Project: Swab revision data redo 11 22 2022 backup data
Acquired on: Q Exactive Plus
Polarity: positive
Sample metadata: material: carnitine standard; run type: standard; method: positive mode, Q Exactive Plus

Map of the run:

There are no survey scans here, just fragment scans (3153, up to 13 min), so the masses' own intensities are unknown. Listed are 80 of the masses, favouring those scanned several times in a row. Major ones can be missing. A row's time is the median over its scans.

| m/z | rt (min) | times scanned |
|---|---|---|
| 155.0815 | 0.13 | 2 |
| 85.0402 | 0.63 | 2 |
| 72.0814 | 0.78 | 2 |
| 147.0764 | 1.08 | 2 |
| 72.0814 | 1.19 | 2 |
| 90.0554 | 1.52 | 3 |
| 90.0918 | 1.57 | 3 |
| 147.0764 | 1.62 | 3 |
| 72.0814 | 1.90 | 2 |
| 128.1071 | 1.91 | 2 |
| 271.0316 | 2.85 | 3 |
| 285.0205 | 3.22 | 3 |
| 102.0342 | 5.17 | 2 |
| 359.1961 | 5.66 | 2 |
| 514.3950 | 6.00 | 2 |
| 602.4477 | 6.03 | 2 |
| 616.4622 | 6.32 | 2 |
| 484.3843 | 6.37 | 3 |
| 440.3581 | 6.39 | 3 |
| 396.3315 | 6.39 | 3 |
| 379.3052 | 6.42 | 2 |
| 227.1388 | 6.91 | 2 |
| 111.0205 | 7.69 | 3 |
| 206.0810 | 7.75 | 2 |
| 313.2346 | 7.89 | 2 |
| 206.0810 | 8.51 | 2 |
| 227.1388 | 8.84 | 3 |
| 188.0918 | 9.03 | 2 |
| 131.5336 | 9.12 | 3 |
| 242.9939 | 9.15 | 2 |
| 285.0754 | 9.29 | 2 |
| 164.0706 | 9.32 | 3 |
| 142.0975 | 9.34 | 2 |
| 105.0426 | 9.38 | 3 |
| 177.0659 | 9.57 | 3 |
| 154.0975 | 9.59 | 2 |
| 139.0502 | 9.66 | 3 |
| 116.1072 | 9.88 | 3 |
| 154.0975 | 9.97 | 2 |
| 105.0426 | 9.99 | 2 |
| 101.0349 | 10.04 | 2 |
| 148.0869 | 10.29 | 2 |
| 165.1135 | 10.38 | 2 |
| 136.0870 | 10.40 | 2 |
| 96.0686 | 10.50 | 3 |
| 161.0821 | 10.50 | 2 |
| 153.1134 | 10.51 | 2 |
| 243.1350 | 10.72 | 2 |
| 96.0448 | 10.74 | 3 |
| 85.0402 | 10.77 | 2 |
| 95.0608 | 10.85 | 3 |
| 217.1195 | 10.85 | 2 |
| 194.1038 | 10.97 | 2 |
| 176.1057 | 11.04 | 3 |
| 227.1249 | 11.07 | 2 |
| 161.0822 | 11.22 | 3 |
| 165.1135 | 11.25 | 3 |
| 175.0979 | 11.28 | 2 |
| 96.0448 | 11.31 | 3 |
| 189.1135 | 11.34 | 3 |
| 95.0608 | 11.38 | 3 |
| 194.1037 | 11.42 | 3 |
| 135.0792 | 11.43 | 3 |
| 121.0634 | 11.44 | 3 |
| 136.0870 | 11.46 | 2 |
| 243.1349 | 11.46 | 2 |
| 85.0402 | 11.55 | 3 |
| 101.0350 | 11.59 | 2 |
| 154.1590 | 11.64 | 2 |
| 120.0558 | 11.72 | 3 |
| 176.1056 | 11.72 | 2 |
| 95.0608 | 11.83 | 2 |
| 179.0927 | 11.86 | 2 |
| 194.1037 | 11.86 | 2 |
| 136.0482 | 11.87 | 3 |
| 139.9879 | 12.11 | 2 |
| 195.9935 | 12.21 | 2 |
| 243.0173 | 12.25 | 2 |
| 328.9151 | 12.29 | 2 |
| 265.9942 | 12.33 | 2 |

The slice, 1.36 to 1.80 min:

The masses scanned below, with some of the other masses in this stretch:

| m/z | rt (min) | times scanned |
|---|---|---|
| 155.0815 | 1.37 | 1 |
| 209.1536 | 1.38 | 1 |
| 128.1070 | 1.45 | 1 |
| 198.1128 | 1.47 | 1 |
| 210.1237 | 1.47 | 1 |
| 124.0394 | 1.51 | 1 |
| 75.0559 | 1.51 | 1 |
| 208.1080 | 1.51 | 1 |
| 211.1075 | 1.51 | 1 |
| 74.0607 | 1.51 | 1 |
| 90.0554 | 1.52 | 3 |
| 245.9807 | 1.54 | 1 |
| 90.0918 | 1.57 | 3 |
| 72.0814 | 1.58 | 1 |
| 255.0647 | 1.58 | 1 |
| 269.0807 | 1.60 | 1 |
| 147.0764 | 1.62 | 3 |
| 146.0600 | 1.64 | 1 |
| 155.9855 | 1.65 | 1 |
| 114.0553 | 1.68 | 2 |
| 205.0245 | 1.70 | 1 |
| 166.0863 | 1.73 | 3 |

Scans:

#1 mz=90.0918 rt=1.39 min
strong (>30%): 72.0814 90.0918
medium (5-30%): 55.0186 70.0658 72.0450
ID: [M+H]+ of C4H11NO; a weak lead is Dimethylethanolamine, CN(C)CCO or something close to it. Likely class: Organonitrogen compounds.
Peak formulas, by exact mass:
- m/z 90.0918 C4H12NO+ precursor
- m/z 72.0814 C4H10N+ loss of H2O
Candidates for C4H11NO [M+H]+, with the chance of each:
- 47% Dimethylethanolamine, CN(C)CCO
- 53% something else

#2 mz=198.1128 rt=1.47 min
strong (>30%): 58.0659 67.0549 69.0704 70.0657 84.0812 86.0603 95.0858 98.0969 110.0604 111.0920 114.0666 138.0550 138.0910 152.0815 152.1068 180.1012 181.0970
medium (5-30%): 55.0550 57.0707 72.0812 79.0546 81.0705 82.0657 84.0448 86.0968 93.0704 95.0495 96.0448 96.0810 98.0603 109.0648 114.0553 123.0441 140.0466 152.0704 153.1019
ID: Ion C10H16NO3+, likely [M+H]+ of C10H15NO3; structure open.
Peak formulas, by exact mass:
- m/z 152.1068 C9H14NO+ loss of CH2O2
- m/z 152.0704 C8H10NO2+ loss of C2H6O
- m/z 140.0466 C7H8O3+•
- m/z 138.0910 C8H12NO+ loss of C2H4O2
- m/z 138.0550 C7H8NO2+ loss of C3H8O
- m/z 123.0441 C7H7O2+ loss of C3H9NO
- m/z 114.0553 C5H8NO2+ loss of C5H8O
- m/z 110.0604 C6H8NO+ loss of C4H8O2
- m/z 109.0648 C7H9O+ loss of C3H7NO2
- m/z 98.0969 C6H12N+
- m/z 98.0603 C5H8NO+
- m/z 96.0810 C6H10N+
- m/z 96.0448 C5H6NO+
- m/z 95.0858 C7H11+
- m/z 95.0495 C6H7O+
- m/z 93.0704 C7H9+
- m/z 86.0968 C5H12N+
- m/z 86.0603 C4H8NO+
- m/z 84.0812 C5H10N+
- m/z 84.0448 C4H6NO+
- m/z 82.0657 C5H8N+
- m/z 81.0705 C6H9+
- m/z 79.0546 C6H7+
- m/z 72.0812 C4H10N+
- m/z 70.0657 C4H8N+
- m/z 69.0704 C5H9+
- m/z 67.0549 C5H7+
- m/z 58.0659 C3H8N+
- m/z 57.0707 C4H9+
- m/z 55.0550 C4H7+

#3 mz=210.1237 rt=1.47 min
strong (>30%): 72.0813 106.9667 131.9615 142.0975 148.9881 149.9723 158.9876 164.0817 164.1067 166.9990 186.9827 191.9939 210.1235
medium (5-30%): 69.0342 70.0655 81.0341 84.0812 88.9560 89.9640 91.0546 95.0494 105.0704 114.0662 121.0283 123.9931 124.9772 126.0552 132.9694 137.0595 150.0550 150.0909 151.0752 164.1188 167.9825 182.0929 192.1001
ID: Losses from the precursor: C2H4 to 182.0929, CH2O2 to 164.1188, C2H6O to 164.0817. Fragments with one fitting formula: 142.0975 C6H12N3O+, 126.0552 C6H8NO2+, 114.0662 C4H8N3O+, 105.0704 C8H9+, 95.0494 C6H7O+, 91.0546 C7H7+, 84.0812 C5H10N+, 81.0341 C5H5O+, 72.0813 C4H10N+, 70.0655 C4H8N+, 69.0342 C4H5O+. Often a marker: 91.0546 (benzyl or tropylium), 84.0812 (lysine or pipecolate immonium), 70.0655 (proline immonium); isomers are possible.

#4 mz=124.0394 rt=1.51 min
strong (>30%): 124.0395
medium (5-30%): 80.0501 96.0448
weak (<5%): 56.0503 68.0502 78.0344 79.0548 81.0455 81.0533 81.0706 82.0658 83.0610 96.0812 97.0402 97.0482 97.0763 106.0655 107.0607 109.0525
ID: [M+H]+ of C6H5NO2, probably nicotinic acid, O=C(O)c1cccnc1. Likely class: Pyridines and derivatives.
Peak formulas, by exact mass:
- m/z 124.0395 C6H6NO2+ precursor
- m/z 96.0448 C5H6NO+ loss of CO
- m/z 80.0501 C5H6N+ loss of CO2
- m/z 78.0344 C5H4N+ loss of CH2O2
- m/z 68.0502 C4H6N+ loss of C2O2
Candidates for C6H5NO2 [M+H]+, with the chance of each:
- 87% nicotinic acid, O=C(O)c1cccnc1
- 13% something else

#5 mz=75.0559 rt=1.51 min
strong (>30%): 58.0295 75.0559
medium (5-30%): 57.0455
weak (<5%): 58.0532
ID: Tentative composition C2H7N2O+.
Peak formulas, by exact mass:
- m/z 75.0559 C2H7N2O+ precursor
- m/z 58.0295 C2H4NO+ loss of NH3
- m/z 57.0455 C2H5N2+ loss of H2O
Candidates for C2H6N2O [M+H]+, with the chance of each:
- 18% Acethydrazide, CC(=O)NN
- 12% 1-hydroxyaziridin-2-amine, NC1CN1O
- 6% Methylurea, CNC(N)=O
- 6% 3-aminoaziridin-2-ol, NC1NC1O
- 58% something else

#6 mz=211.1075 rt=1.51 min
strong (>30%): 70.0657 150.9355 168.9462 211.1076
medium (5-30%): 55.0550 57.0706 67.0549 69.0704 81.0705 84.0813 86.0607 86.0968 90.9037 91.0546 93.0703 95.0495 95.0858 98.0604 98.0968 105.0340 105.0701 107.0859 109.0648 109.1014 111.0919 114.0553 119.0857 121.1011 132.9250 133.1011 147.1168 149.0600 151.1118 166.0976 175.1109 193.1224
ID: Ion C10H15N2O3+, likely [M+H]+ of C10H14N2O3; structure open. Likely class: Carboxylic acids and derivatives.
Peak formulas, by exact mass:
- m/z 211.1076 C10H15N2O3+ precursor
- m/z 149.0600 C9H9O2+ loss of CH6N2O
- m/z 121.1011 C9H13+ loss of CH2N2O3
- m/z 119.0857 C9H11+ loss of CH4N2O3
- m/z 114.0553 C5H8NO2+ loss of C5H7NO
- m/z 111.0919 C6H11N2+
- m/z 109.1014 C8H13+
- m/z 109.0648 C7H9O+
- m/z 107.0859 C8H11+
- m/z 105.0701 C8H9+
- m/z 105.0340 C7H5O+
- m/z 98.0968 C6H12N+
- m/z 98.0604 C5H8NO+
- m/z 95.0858 C7H11+
- m/z 95.0495 C6H7O+
- m/z 93.0703 C7H9+
- m/z 91.0546 C7H7+
- m/z 86.0968 C5H12N+
- m/z 86.0607 C4H8NO+
- m/z 84.0813 C5H10N+
- m/z 81.0705 C6H9+
- m/z 70.0657 C4H8N+
- m/z 69.0704 C5H9+
- m/z 67.0549 C5H7+
- m/z 57.0706 C4H9+
- m/z 55.0550 C4H7+

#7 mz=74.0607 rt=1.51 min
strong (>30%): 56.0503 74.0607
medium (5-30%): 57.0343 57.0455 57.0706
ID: Tentative composition C3H8NO+.
Peak formulas, by exact mass:
- m/z 74.0607 C3H8NO+ precursor
- m/z 57.0343 C3H5O+ loss of NH3
- m/z 56.0503 C3H6N+ loss of H2O
Candidates for C3H7NO [M+H]+, with the chance of each:
- 11% N-Methylacetamide, CNC(C)=O
- 11% Propanamide, CCC(N)=O
- 9% 3-methylaziridin-2-ol, CC1NC1O
- 6% Acetone oxime, CC(C)=NO
- 5% 3-aminoprop-2-en-1-ol, NC=CCO
- 58% something else

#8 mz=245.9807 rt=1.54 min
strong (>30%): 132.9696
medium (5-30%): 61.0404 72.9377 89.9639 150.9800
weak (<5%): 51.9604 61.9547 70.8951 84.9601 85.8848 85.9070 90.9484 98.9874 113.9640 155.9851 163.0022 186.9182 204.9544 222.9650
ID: Reads as inorganic or metal-containing ion.

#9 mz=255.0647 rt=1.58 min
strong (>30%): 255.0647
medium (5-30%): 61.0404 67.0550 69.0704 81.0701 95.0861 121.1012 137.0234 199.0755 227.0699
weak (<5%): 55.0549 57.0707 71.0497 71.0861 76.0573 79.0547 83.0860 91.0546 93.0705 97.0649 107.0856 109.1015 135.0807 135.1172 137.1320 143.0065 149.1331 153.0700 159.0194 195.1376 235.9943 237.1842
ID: Tentative composition C15H11O4+.

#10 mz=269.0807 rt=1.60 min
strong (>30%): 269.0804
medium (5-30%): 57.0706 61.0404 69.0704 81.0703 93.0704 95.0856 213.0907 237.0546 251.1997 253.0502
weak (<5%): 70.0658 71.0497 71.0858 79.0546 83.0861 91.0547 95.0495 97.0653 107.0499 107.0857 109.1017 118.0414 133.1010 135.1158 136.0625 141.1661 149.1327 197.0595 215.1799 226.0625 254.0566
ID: Losses from the precursor: CH4O to 237.0546. Fragments with one fitting formula: 109.1017 C8H13+, 107.0499 C7H7O+, 97.0653 C6H9O+, 95.0856 C7H11+, 95.0495 C6H7O+, 93.0704 C7H9+, 91.0547 C7H7+, 83.0861 C6H11+, 81.0703 C6H9+, 79.0546 C6H7+, 71.0858 C5H11+, 71.0497 C4H7O+, 70.0658 C4H8N+, 69.0704 C5H9+, 57.0706 C4H9+. Often a marker: 91.0547 (benzyl or tropylium), 70.0658 (proline immonium); isomers are possible.

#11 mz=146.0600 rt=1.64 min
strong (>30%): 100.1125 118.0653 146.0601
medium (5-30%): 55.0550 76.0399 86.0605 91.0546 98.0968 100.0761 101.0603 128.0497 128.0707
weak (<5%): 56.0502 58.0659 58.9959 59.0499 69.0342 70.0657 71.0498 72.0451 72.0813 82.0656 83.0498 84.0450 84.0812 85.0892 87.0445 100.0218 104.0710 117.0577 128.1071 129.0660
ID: Ion formula C9H8NO+; adduct and structure open.

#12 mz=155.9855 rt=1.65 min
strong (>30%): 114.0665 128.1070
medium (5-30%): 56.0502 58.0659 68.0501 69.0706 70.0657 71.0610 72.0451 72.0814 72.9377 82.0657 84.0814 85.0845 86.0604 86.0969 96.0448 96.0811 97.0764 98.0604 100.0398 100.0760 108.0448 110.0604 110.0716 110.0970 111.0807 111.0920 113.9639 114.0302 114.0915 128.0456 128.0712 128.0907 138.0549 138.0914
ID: No confident match or formula.

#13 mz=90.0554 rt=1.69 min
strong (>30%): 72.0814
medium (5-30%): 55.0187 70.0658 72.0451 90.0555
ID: Ion formula C3H8NO2+; adduct and structure open. Some main peaks are unassigned, so the spectrum may be mixed.

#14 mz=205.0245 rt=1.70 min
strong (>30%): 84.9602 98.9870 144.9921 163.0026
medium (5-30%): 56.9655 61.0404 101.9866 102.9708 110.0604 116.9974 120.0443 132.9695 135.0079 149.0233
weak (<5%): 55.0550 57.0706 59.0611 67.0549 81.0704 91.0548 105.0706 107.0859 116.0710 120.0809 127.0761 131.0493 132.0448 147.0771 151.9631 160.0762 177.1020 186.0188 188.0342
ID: Likely calcium adduct ion: CaC3H9N4O4+.

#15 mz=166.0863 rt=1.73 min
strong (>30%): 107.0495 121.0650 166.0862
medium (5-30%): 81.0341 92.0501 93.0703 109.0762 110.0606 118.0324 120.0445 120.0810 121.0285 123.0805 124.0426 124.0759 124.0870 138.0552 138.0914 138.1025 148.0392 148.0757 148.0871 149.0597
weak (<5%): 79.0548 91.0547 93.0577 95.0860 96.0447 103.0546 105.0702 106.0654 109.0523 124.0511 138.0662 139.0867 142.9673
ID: Ion C9H12NO2+, likely [M+H]+ of C9H11NO2; structure open.
Peak formulas, by exact mass:
- m/z 166.0862 C9H12NO2+ precursor
- m/z 149.0597 C9H9O2+ loss of NH3
- m/z 148.0757 C9H10NO+ loss of H2O
- m/z 138.0914 C8H12NO+ loss of CO
- m/z 138.0552 C7H8NO2+ loss of C2H4
- m/z 124.0759 C7H10NO+ loss of C2H2O
- m/z 123.0805 C8H11O+ loss of HNCO
- m/z 121.0650 C8H9O+ loss of CH3NO
- m/z 121.0285 C7H5O2+ loss of C2H7N
- m/z 120.0810 C8H10N+ loss of CH2O2
- m/z 120.0445 C7H6NO+ loss of C2H6O
- m/z 110.0606 C6H8NO+ loss of C3H4O
- m/z 107.0495 C7H7O+ loss of C2H5NO
- m/z 106.0654 C7H8N+ loss of C2H4O2
- m/z 105.0702 C8H9+ loss of CH3NO2
- m/z 103.0546 C8H7+ loss of CH5NO2
- m/z 96.0447 C5H6NO+ loss of C4H6O
- m/z 95.0860 C7H11+ loss of C2HNO2
- m/z 93.0703 C7H9+ loss of C2H3NO2
- m/z 92.0501 C6H6N+ loss of C3H6O2
- m/z 91.0547 C7H7+ loss of C2H5NO2
- m/z 81.0341 C5H5O+ loss of C4H7NO
- m/z 79.0548 C6H7+ loss of C3H5NO2

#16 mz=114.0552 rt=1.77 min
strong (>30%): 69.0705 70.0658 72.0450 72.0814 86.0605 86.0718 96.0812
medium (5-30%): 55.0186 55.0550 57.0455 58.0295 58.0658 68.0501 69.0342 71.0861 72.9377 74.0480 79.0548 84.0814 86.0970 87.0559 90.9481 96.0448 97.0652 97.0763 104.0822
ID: Ion C5H8NO2+, likely [M+H]+ of C5H7NO2; structure open.

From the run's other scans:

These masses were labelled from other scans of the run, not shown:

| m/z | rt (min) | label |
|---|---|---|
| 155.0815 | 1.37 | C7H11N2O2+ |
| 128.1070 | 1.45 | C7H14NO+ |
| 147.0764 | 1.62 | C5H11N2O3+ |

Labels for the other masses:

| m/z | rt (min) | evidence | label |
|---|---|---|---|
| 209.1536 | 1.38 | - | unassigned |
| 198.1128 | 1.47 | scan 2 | probably C10H15NO3 [M+H]+ |
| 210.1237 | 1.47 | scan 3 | unassigned |
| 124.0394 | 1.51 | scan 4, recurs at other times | likely nicotinic acid, C6H5NO2 [M+H]+ (perhaps background, or a peak's tail) |
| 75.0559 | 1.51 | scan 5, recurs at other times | tentatively C2H7N2O+ (perhaps background, or a peak's tail) |
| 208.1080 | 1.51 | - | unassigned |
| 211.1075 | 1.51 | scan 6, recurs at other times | probably C10H14N2O3 [M+H]+ (perhaps background, or a peak's tail) |
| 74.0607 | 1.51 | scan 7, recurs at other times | tentatively C3H8NO+ (perhaps background, or a peak's tail) |
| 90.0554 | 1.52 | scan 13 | probably C3H8NO2+ (the spectrum may be mixed) |
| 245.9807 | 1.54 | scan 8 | probably an inorganic or metal-containing ion |
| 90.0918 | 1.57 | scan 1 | tentatively Dimethylethanolamine or an isomer, C4H11NO [M+H]+ |
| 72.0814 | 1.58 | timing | probably [M+H-H2O]+ of the molecule that gives 90.0918 (tentatively Dimethylethanolamine or an isomer) |
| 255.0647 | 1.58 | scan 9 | tentatively C15H11O4+ |
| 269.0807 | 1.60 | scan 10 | unassigned |
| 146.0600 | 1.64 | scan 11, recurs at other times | probably C9H8NO+ (perhaps background, or a peak's tail) |
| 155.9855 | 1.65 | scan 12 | unassigned |
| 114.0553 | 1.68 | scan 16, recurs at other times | probably C5H7NO2 [M+H]+ (perhaps background, or a peak's tail) |
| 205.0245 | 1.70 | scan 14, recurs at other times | probably a calcium adduct ion (perhaps background, or a peak's tail) |
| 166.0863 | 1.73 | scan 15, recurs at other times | probably C9H11NO2 [M+H]+ (perhaps background, or a peak's tail) |

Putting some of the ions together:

- At 1.57 min, 2 masses probably come from one molecule, tentatively Dimethylethanolamine or an isomer (C4H11NO): 90.0918 [M+H]+ and 72.0814 [M+H-H2O]+.